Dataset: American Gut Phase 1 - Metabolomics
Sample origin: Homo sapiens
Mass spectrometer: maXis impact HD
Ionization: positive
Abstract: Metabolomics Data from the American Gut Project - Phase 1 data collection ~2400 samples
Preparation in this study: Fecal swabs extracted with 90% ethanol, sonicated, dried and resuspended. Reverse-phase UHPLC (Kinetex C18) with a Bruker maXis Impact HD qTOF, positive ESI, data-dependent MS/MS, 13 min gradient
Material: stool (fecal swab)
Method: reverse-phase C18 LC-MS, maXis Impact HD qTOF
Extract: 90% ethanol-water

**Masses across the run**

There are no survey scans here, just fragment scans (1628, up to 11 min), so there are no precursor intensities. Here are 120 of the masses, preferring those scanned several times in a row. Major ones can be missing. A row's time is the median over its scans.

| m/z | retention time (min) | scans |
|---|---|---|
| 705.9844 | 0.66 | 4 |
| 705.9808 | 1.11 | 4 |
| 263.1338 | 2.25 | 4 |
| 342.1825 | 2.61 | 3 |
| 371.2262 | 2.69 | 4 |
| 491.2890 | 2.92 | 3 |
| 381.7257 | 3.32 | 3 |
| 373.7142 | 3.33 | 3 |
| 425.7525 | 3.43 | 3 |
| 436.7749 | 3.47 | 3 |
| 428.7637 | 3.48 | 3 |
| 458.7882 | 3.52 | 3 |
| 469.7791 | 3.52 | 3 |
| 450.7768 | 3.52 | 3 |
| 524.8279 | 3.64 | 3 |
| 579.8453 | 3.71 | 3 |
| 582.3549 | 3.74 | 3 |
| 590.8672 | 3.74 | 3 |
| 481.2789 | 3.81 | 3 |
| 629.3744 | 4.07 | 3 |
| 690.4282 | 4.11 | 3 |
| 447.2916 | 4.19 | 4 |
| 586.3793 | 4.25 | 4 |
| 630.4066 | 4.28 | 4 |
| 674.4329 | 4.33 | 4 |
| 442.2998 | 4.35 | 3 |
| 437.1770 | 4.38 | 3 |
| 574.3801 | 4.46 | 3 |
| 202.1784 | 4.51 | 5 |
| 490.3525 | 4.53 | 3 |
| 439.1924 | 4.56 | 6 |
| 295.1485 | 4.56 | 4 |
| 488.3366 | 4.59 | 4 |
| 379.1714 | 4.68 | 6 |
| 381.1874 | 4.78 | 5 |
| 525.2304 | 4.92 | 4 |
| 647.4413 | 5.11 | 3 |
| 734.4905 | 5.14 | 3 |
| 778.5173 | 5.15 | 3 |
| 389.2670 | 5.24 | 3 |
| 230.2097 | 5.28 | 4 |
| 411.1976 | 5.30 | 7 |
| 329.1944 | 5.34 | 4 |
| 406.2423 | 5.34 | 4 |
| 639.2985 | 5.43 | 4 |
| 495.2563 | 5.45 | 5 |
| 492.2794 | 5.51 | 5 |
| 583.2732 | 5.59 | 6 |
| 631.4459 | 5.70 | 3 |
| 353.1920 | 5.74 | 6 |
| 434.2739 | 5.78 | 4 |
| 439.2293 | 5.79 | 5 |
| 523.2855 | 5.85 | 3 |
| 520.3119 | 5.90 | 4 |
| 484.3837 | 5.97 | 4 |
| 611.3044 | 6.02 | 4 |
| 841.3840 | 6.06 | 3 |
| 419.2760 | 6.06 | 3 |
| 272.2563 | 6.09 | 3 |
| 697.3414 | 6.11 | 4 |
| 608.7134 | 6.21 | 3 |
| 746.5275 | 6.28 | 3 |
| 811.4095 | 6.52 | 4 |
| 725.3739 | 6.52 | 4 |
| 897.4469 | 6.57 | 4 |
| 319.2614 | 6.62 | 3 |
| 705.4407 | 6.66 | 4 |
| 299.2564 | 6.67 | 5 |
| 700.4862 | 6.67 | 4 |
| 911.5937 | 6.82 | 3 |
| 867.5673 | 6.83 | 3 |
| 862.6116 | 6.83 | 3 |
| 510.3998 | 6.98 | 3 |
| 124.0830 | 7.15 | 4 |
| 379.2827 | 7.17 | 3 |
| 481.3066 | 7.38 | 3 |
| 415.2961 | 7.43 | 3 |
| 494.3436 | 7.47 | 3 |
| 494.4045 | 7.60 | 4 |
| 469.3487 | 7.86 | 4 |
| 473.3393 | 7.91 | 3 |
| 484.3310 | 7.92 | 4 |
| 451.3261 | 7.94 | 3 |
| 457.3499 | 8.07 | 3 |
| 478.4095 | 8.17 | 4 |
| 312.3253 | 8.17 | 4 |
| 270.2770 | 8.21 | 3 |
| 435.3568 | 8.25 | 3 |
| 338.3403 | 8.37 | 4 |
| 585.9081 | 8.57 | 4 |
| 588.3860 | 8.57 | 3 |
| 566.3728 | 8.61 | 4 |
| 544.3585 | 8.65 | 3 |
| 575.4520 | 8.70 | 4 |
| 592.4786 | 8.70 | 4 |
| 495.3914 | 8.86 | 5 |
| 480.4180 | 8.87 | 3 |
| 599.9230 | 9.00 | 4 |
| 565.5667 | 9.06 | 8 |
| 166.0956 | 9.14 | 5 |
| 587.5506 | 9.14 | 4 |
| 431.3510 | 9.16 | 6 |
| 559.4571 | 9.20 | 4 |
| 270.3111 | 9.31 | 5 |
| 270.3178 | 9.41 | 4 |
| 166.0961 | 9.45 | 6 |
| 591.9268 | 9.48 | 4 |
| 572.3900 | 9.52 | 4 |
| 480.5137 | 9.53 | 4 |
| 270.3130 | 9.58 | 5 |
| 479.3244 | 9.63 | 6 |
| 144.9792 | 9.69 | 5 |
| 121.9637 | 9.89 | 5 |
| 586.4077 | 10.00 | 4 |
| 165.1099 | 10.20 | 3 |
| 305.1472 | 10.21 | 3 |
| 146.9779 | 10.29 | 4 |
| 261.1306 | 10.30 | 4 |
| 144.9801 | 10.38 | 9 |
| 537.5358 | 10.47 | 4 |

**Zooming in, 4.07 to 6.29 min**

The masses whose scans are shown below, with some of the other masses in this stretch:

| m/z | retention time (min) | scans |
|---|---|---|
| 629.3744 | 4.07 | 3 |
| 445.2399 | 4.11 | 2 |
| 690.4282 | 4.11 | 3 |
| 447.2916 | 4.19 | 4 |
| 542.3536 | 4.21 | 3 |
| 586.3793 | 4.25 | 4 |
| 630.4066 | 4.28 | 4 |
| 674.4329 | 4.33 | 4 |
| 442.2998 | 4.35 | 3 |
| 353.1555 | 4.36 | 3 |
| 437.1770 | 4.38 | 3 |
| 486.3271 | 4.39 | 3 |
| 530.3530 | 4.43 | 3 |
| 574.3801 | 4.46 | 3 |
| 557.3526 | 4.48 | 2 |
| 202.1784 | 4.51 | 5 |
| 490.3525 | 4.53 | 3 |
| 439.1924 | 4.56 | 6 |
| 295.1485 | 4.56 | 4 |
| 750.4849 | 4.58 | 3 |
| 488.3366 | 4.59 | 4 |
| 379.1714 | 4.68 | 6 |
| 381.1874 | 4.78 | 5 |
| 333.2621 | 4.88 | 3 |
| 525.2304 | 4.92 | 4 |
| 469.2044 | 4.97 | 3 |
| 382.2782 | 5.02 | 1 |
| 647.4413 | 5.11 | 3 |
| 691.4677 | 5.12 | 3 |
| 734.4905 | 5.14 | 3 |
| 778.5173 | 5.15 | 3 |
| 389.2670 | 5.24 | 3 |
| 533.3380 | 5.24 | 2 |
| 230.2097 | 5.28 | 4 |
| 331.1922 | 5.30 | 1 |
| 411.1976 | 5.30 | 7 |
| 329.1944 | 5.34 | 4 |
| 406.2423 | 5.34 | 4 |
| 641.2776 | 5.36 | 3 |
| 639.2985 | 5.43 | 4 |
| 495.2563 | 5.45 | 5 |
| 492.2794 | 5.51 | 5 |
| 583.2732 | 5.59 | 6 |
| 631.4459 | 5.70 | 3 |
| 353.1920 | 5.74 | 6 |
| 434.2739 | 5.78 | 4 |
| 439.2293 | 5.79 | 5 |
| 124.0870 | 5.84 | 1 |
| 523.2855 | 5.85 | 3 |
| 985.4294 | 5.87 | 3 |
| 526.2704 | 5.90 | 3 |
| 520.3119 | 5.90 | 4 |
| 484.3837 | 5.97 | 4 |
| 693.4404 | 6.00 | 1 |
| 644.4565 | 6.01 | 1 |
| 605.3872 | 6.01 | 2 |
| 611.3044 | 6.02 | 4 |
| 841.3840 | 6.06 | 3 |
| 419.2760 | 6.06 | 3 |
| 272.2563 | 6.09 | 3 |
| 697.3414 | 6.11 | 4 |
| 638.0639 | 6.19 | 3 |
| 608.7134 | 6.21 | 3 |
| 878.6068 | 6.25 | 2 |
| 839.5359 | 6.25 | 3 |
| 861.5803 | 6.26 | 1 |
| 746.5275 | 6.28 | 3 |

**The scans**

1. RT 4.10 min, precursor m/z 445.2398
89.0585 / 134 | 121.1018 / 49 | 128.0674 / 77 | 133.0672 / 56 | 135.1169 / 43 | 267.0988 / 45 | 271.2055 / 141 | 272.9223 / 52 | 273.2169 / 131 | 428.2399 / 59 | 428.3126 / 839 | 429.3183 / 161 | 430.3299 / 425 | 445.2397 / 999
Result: Low-mass fragments fit 135.1169 C10H15+, 121.1018 C9H13+.

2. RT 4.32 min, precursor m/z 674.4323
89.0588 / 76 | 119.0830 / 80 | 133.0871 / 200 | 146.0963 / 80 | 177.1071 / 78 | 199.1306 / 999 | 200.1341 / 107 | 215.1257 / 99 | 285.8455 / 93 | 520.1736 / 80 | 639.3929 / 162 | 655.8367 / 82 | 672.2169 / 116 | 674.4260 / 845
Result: Best ion formula, uncertain: C31H64NO14+. This scan alone may not settle the call. Much of the strong signal is not assigned to this ion.

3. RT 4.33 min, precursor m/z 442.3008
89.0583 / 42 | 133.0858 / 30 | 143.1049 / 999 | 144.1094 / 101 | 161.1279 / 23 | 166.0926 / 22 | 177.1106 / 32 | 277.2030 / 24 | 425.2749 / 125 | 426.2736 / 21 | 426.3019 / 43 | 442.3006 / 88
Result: Ion formula C20H44NO9+; adduct and structure open. This scan alone may not settle the call. Much of the strong signal is not assigned to this ion.

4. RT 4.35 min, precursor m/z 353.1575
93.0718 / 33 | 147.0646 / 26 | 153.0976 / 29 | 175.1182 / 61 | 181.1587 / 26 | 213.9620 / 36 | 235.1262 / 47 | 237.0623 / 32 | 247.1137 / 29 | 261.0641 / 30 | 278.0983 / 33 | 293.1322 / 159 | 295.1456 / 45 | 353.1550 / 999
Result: Best ion formula, uncertain: C16H26NaO7+.

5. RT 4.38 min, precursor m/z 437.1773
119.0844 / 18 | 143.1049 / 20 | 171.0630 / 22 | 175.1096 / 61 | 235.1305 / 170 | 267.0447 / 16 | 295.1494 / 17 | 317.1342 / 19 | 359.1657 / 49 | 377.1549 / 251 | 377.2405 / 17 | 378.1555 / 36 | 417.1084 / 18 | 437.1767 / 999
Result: Best ion formula, uncertain: C20H30NaO9+.
Peak assignments: 119.0844 C9H11+; 171.0630 C6H12NaO4+; 175.1096 C10H16NaO+; 235.1305 C12H20NaO3+; 295.1494 C14H24NaO5+ (loss of C6H6O4); 317.1342 C16H22NaO5+ (loss of C4H8O4); 377.1549 C18H26NaO7+ (loss of C2H4O2); 437.1767 precursor

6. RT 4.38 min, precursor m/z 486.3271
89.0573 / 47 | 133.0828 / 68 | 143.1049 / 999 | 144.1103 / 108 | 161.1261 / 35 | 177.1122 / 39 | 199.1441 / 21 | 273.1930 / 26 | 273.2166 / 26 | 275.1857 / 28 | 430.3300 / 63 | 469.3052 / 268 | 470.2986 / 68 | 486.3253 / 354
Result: Best ion formula, uncertain: C22H48NO10+. Another ion of the same compound would help confirm this. Much of the strong signal is not assigned to this ion.

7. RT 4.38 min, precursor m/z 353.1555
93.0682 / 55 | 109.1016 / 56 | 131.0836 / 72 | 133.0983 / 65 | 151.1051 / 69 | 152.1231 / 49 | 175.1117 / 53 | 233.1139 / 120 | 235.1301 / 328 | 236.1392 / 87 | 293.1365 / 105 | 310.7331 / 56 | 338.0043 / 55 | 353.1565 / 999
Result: Best ion formula, uncertain: C16H26NaO7+. This scan alone may not settle the call.
Peak assignments: 109.1016 C8H13+; 175.1117 C12H15O+; 233.1139 C12H18NaO3+ (loss of C4H8O4); 235.1301 C12H20NaO3+ (loss of C4H6O4); 293.1365 C14H22NaO5+ (loss of C2H4O2); 353.1565 precursor

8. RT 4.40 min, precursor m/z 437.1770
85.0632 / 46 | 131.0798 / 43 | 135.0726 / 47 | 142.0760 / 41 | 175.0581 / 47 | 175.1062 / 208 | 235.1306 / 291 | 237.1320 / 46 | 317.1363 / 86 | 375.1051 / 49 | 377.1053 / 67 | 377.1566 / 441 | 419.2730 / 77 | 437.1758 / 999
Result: Best ion formula, uncertain: C20H30NaO9+.
Peak assignments: 175.0581 C5H12NaO5+; 235.1306 C12H20NaO3+; 237.1320 C10H21O6+; 377.1566 C18H26NaO7+ (loss of C2H4O2); 437.1758 precursor

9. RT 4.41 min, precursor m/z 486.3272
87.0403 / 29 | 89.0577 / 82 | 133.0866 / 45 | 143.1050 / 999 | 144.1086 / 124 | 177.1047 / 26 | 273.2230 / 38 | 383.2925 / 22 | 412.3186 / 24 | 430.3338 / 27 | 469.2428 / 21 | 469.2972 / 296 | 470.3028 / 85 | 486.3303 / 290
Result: Best ion formula, uncertain: C22H48NO10+. Another ion of the same compound would help confirm this. Much of the strong signal is not assigned to this ion.

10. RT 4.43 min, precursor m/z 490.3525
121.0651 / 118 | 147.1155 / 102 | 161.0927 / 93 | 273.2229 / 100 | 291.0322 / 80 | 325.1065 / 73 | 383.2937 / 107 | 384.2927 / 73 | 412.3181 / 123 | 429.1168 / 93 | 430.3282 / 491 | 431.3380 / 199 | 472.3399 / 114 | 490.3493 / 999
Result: Best ion formula, uncertain: C29H48NO5+.

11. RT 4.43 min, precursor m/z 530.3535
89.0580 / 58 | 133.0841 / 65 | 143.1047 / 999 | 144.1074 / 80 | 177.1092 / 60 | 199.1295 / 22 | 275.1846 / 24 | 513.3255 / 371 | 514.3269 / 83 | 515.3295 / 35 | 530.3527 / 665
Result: Ion formula C24H52NO11+; adduct and structure open. This scan alone may not settle the call.

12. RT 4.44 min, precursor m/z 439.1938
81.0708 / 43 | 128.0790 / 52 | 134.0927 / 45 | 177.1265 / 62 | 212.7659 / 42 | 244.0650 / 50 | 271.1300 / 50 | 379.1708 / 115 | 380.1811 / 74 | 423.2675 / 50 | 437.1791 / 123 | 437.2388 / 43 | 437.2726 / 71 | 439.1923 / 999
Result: Best ion formula, uncertain: C20H32NaO9+.

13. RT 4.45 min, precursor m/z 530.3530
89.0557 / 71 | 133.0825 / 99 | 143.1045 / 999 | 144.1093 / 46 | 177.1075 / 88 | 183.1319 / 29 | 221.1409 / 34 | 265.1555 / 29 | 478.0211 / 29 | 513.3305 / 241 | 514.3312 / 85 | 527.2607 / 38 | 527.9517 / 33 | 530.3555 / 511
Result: Ion formula C24H52NO11+; adduct and structure open. This scan alone may not settle the call. Much of the strong signal is not assigned to this ion.

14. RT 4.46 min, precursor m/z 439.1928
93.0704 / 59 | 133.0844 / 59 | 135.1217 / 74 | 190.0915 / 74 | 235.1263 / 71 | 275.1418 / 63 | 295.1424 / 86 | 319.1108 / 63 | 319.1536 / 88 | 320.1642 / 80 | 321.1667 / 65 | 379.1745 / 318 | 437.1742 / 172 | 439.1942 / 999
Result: Best ion formula, uncertain: C20H32NaO9+. This scan alone may not settle the call.

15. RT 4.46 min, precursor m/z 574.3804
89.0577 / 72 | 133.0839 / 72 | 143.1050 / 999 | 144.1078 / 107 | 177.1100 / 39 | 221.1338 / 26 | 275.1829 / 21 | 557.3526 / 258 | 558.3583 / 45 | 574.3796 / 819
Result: Ion formula C26H56NO12+; adduct and structure open. This scan alone may not settle the call. Much of the strong signal is not assigned to this ion.

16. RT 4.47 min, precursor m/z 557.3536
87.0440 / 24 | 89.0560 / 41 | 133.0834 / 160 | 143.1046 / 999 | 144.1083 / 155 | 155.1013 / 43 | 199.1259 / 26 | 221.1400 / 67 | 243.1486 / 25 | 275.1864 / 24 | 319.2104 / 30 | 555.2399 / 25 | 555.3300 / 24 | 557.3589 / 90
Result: Ion formula C26H53O12+; adduct and structure open. This scan alone may not settle the call. Much of the strong signal is not assigned to this ion.

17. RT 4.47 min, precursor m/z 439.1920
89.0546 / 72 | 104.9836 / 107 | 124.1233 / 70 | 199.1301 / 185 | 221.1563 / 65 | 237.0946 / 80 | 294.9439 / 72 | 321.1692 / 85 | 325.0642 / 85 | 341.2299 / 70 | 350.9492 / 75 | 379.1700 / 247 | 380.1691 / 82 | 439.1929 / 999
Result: Best ion formula, uncertain: C20H32NaO9+. This scan alone may not settle the call.

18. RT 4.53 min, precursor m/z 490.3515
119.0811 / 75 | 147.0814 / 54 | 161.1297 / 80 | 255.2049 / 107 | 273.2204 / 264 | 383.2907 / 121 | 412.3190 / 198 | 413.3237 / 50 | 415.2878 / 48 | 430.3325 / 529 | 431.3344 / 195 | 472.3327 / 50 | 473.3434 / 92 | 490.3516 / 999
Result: Best ion formula, uncertain: C29H48NO5+. This scan alone may not settle the call.
Peak assignments: 273.2204 C19H29O+; 412.3190 C27H42NO2+ (loss of C2H6O3); 430.3325 C27H44NO3+ (loss of C2H4O2); 490.3516 precursor

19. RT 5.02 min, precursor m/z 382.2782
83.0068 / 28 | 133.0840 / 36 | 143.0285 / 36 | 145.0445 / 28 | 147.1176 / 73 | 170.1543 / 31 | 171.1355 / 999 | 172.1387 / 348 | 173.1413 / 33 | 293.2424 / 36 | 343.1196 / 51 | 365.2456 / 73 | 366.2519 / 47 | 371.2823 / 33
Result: Best ion formula, uncertain: C18H40NO7+. This scan alone may not settle the call. Much of the strong signal is not assigned to this ion.

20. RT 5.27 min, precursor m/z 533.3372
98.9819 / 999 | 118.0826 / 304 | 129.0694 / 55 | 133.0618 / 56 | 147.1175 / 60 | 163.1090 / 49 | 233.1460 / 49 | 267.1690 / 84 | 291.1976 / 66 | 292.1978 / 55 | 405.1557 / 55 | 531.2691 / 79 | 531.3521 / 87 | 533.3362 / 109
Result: Best ion formula, uncertain: C24H55O8P2+. Much of the strong signal is not assigned to this ion.

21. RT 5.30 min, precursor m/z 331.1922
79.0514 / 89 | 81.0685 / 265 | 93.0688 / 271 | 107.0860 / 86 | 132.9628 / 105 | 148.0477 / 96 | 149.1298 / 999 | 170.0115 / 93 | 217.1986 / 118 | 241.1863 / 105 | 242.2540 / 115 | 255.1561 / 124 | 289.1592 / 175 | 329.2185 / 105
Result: Low-mass fragments fit 107.0860 C8H11+, 93.0688 C7H9+.

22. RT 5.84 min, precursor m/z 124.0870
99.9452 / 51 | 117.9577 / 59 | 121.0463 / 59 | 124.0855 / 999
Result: Best ion formula, uncertain: C6H10N3+. This scan alone may not settle the call.

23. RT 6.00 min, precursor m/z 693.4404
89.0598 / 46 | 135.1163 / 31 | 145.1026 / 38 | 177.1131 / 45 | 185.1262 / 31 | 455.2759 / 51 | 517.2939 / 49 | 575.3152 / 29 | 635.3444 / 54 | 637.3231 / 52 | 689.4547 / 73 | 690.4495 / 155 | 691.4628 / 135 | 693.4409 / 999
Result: Low-mass fragments fit 135.1163 C10H15+, 89.0598 C4H9O2+.

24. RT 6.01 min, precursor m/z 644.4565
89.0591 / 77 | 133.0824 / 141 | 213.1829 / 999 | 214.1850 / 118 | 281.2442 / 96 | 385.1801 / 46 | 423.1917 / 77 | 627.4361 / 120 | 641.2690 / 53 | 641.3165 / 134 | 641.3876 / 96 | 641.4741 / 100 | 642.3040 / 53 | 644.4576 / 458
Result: Best ion formula, uncertain: C31H66NO12+. This scan alone may not settle the call.

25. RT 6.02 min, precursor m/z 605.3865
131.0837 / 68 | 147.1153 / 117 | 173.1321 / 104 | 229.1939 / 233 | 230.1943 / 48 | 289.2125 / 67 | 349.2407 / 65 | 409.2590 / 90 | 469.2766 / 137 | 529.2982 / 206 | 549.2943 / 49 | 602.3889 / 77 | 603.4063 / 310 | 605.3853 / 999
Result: Best ion formula, uncertain: C29H58NaO11+. Another ion of the same compound would help confirm this.

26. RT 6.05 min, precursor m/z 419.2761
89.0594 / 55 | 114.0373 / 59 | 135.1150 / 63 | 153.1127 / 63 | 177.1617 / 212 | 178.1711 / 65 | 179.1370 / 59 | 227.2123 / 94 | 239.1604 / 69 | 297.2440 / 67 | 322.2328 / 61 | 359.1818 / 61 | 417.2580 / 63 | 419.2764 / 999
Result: Low-mass fragments fit 153.1127 C7H13N4+, 89.0594 C4H9O2+.

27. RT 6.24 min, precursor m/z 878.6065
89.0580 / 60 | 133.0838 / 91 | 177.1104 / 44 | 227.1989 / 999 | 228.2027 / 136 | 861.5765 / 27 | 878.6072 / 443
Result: [M+NH4]+ of C42H84O17; probably CCCCCCCCCCCC(=O)OCCOCCOCCOCCOCCOCCOCCOCCOCCOCCOCCOCCOCCOCCOCCO or a near isomer. Likely class: Fatty Acyls.
Peak assignments: 227.1989 C14H27O2+; 878.6072 precursor

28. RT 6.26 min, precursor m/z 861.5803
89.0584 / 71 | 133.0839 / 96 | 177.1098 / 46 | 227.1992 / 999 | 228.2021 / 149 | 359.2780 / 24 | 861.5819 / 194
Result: Comes out with scan 27, and the two masses fit one molecule, C42H84O17, as [M+NH4]+ there and [M+H]+ here. The ion is then C42H85O17+.
Peak assignments: 227.1992 C14H27O2+; 861.5819 precursor

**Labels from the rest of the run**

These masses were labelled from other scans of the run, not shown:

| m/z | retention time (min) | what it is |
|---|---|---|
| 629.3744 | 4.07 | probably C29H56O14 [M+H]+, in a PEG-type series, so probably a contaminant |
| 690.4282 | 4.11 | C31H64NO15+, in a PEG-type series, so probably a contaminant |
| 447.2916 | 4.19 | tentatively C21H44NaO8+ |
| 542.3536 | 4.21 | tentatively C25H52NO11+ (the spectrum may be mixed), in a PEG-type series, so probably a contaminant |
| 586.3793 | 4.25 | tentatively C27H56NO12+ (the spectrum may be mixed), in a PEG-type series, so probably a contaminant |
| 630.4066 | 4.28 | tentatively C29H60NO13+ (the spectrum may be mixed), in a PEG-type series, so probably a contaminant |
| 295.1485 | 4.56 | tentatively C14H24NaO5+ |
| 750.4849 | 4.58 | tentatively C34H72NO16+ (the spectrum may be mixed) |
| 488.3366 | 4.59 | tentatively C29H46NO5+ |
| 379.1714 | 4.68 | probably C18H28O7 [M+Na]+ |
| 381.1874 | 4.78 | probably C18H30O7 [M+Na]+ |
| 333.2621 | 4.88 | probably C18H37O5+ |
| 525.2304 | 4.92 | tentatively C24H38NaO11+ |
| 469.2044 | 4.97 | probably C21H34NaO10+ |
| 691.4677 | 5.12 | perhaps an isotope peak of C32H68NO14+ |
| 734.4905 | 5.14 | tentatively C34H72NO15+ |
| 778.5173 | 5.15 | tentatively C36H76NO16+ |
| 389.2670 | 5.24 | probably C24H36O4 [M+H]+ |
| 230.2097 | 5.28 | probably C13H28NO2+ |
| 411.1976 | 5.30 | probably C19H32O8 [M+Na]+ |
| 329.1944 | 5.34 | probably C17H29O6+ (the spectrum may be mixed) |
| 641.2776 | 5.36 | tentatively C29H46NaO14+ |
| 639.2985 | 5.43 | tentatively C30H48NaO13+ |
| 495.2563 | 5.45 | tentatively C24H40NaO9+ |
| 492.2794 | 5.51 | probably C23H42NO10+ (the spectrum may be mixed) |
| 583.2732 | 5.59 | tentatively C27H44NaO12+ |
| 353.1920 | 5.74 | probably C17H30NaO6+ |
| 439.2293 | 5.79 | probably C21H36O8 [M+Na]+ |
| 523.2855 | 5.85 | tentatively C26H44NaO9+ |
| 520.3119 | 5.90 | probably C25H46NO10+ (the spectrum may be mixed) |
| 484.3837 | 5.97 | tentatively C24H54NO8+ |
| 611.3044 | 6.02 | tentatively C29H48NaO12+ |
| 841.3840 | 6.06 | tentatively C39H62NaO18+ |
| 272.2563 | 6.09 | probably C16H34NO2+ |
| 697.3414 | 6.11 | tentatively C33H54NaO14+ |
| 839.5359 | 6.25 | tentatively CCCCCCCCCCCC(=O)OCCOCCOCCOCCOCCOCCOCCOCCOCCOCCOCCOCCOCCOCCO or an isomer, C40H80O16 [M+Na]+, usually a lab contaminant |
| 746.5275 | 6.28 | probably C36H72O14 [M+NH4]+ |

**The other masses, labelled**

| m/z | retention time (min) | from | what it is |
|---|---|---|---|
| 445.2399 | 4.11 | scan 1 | not assigned |
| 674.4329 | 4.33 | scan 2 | tentatively C31H64NO14+ (the spectrum may be mixed), in a PEG-type series, so probably a contaminant |
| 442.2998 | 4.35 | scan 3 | probably C20H44NO9+ (the spectrum may be mixed), in a PEG-type series, so probably a contaminant |
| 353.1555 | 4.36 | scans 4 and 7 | tentatively C16H26NaO7+ |
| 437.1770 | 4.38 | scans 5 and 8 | tentatively C20H30NaO9+ |
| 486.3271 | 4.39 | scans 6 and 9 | tentatively C22H48NO10+ (the spectrum may be mixed), in a PEG-type series, so probably a contaminant |
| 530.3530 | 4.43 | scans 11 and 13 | probably C24H52NO11+, in a PEG-type series, so probably a contaminant |
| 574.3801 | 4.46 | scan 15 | probably C26H56NO12+ (the spectrum may be mixed), in a PEG-type series, so probably a contaminant |
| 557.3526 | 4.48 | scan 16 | probably C26H53O12+ (the spectrum may be mixed), in a PEG-type series, so probably a contaminant |
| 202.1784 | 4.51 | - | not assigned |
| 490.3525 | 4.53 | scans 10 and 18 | tentatively C29H48NO5+ |
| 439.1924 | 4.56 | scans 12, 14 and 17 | tentatively C20H32NaO9+ |
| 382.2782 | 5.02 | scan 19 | tentatively C18H40NO7+ (the spectrum may be mixed) |
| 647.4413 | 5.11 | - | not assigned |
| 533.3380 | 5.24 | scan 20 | tentatively C24H55O8P2+ (the spectrum may be mixed) |
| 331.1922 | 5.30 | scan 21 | not assigned |
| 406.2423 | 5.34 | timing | probably [M+NH4]+ of the molecule that gives 411.1976 (C19H32O8) |
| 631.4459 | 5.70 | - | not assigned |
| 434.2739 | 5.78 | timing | probably [M+NH4]+ of the molecule that gives 439.2293 (C21H36O8) |
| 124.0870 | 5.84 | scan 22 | tentatively C6H10N3+ |
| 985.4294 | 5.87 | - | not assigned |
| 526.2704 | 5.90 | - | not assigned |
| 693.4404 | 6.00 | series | likely an ethoxylated polymer, one of a series 44.026 Da apart in neutral mass |
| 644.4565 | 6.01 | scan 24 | tentatively C31H66NO12+ |
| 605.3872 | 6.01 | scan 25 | tentatively C29H58NaO11+, in a PEG-type series, so probably a contaminant |
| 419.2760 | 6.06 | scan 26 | not assigned |
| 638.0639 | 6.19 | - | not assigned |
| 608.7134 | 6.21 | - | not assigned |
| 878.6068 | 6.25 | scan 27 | likely CCCCCCCCCCCC(=O)OCCOCCOCCOCCOCCOCCOCCOCCOCCOCCOCCOCCOCCOCCOCCO or an isomer, C42H84O17 [M+NH4]+, usually a lab contaminant |
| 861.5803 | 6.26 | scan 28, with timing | probably [M+H]+ of the molecule that gives 878.6068 (C42H84O17), usually a lab contaminant |

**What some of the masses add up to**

- At 5.30 min, 2 masses probably come from one molecule, C19H32O8: 411.1976 [M+Na]+ and 406.2423 [M+NH4]+.
- At 5.79 min, 2 masses probably come from one molecule, C21H36O8: 439.2293 [M+Na]+ and 434.2739 [M+NH4]+.
- At 6.25 min, 2 masses probably come from one molecule, likely CCCCCCCCCCCC(=O)OCCOCCOCCOCCOCCOCCOCCOCCOCCOCCOCCOCCOCCOCCOCCO or an isomer (C42H84O17), usually a lab contaminant: 878.6068 [M+NH4]+ and 861.5803 [M+H]+.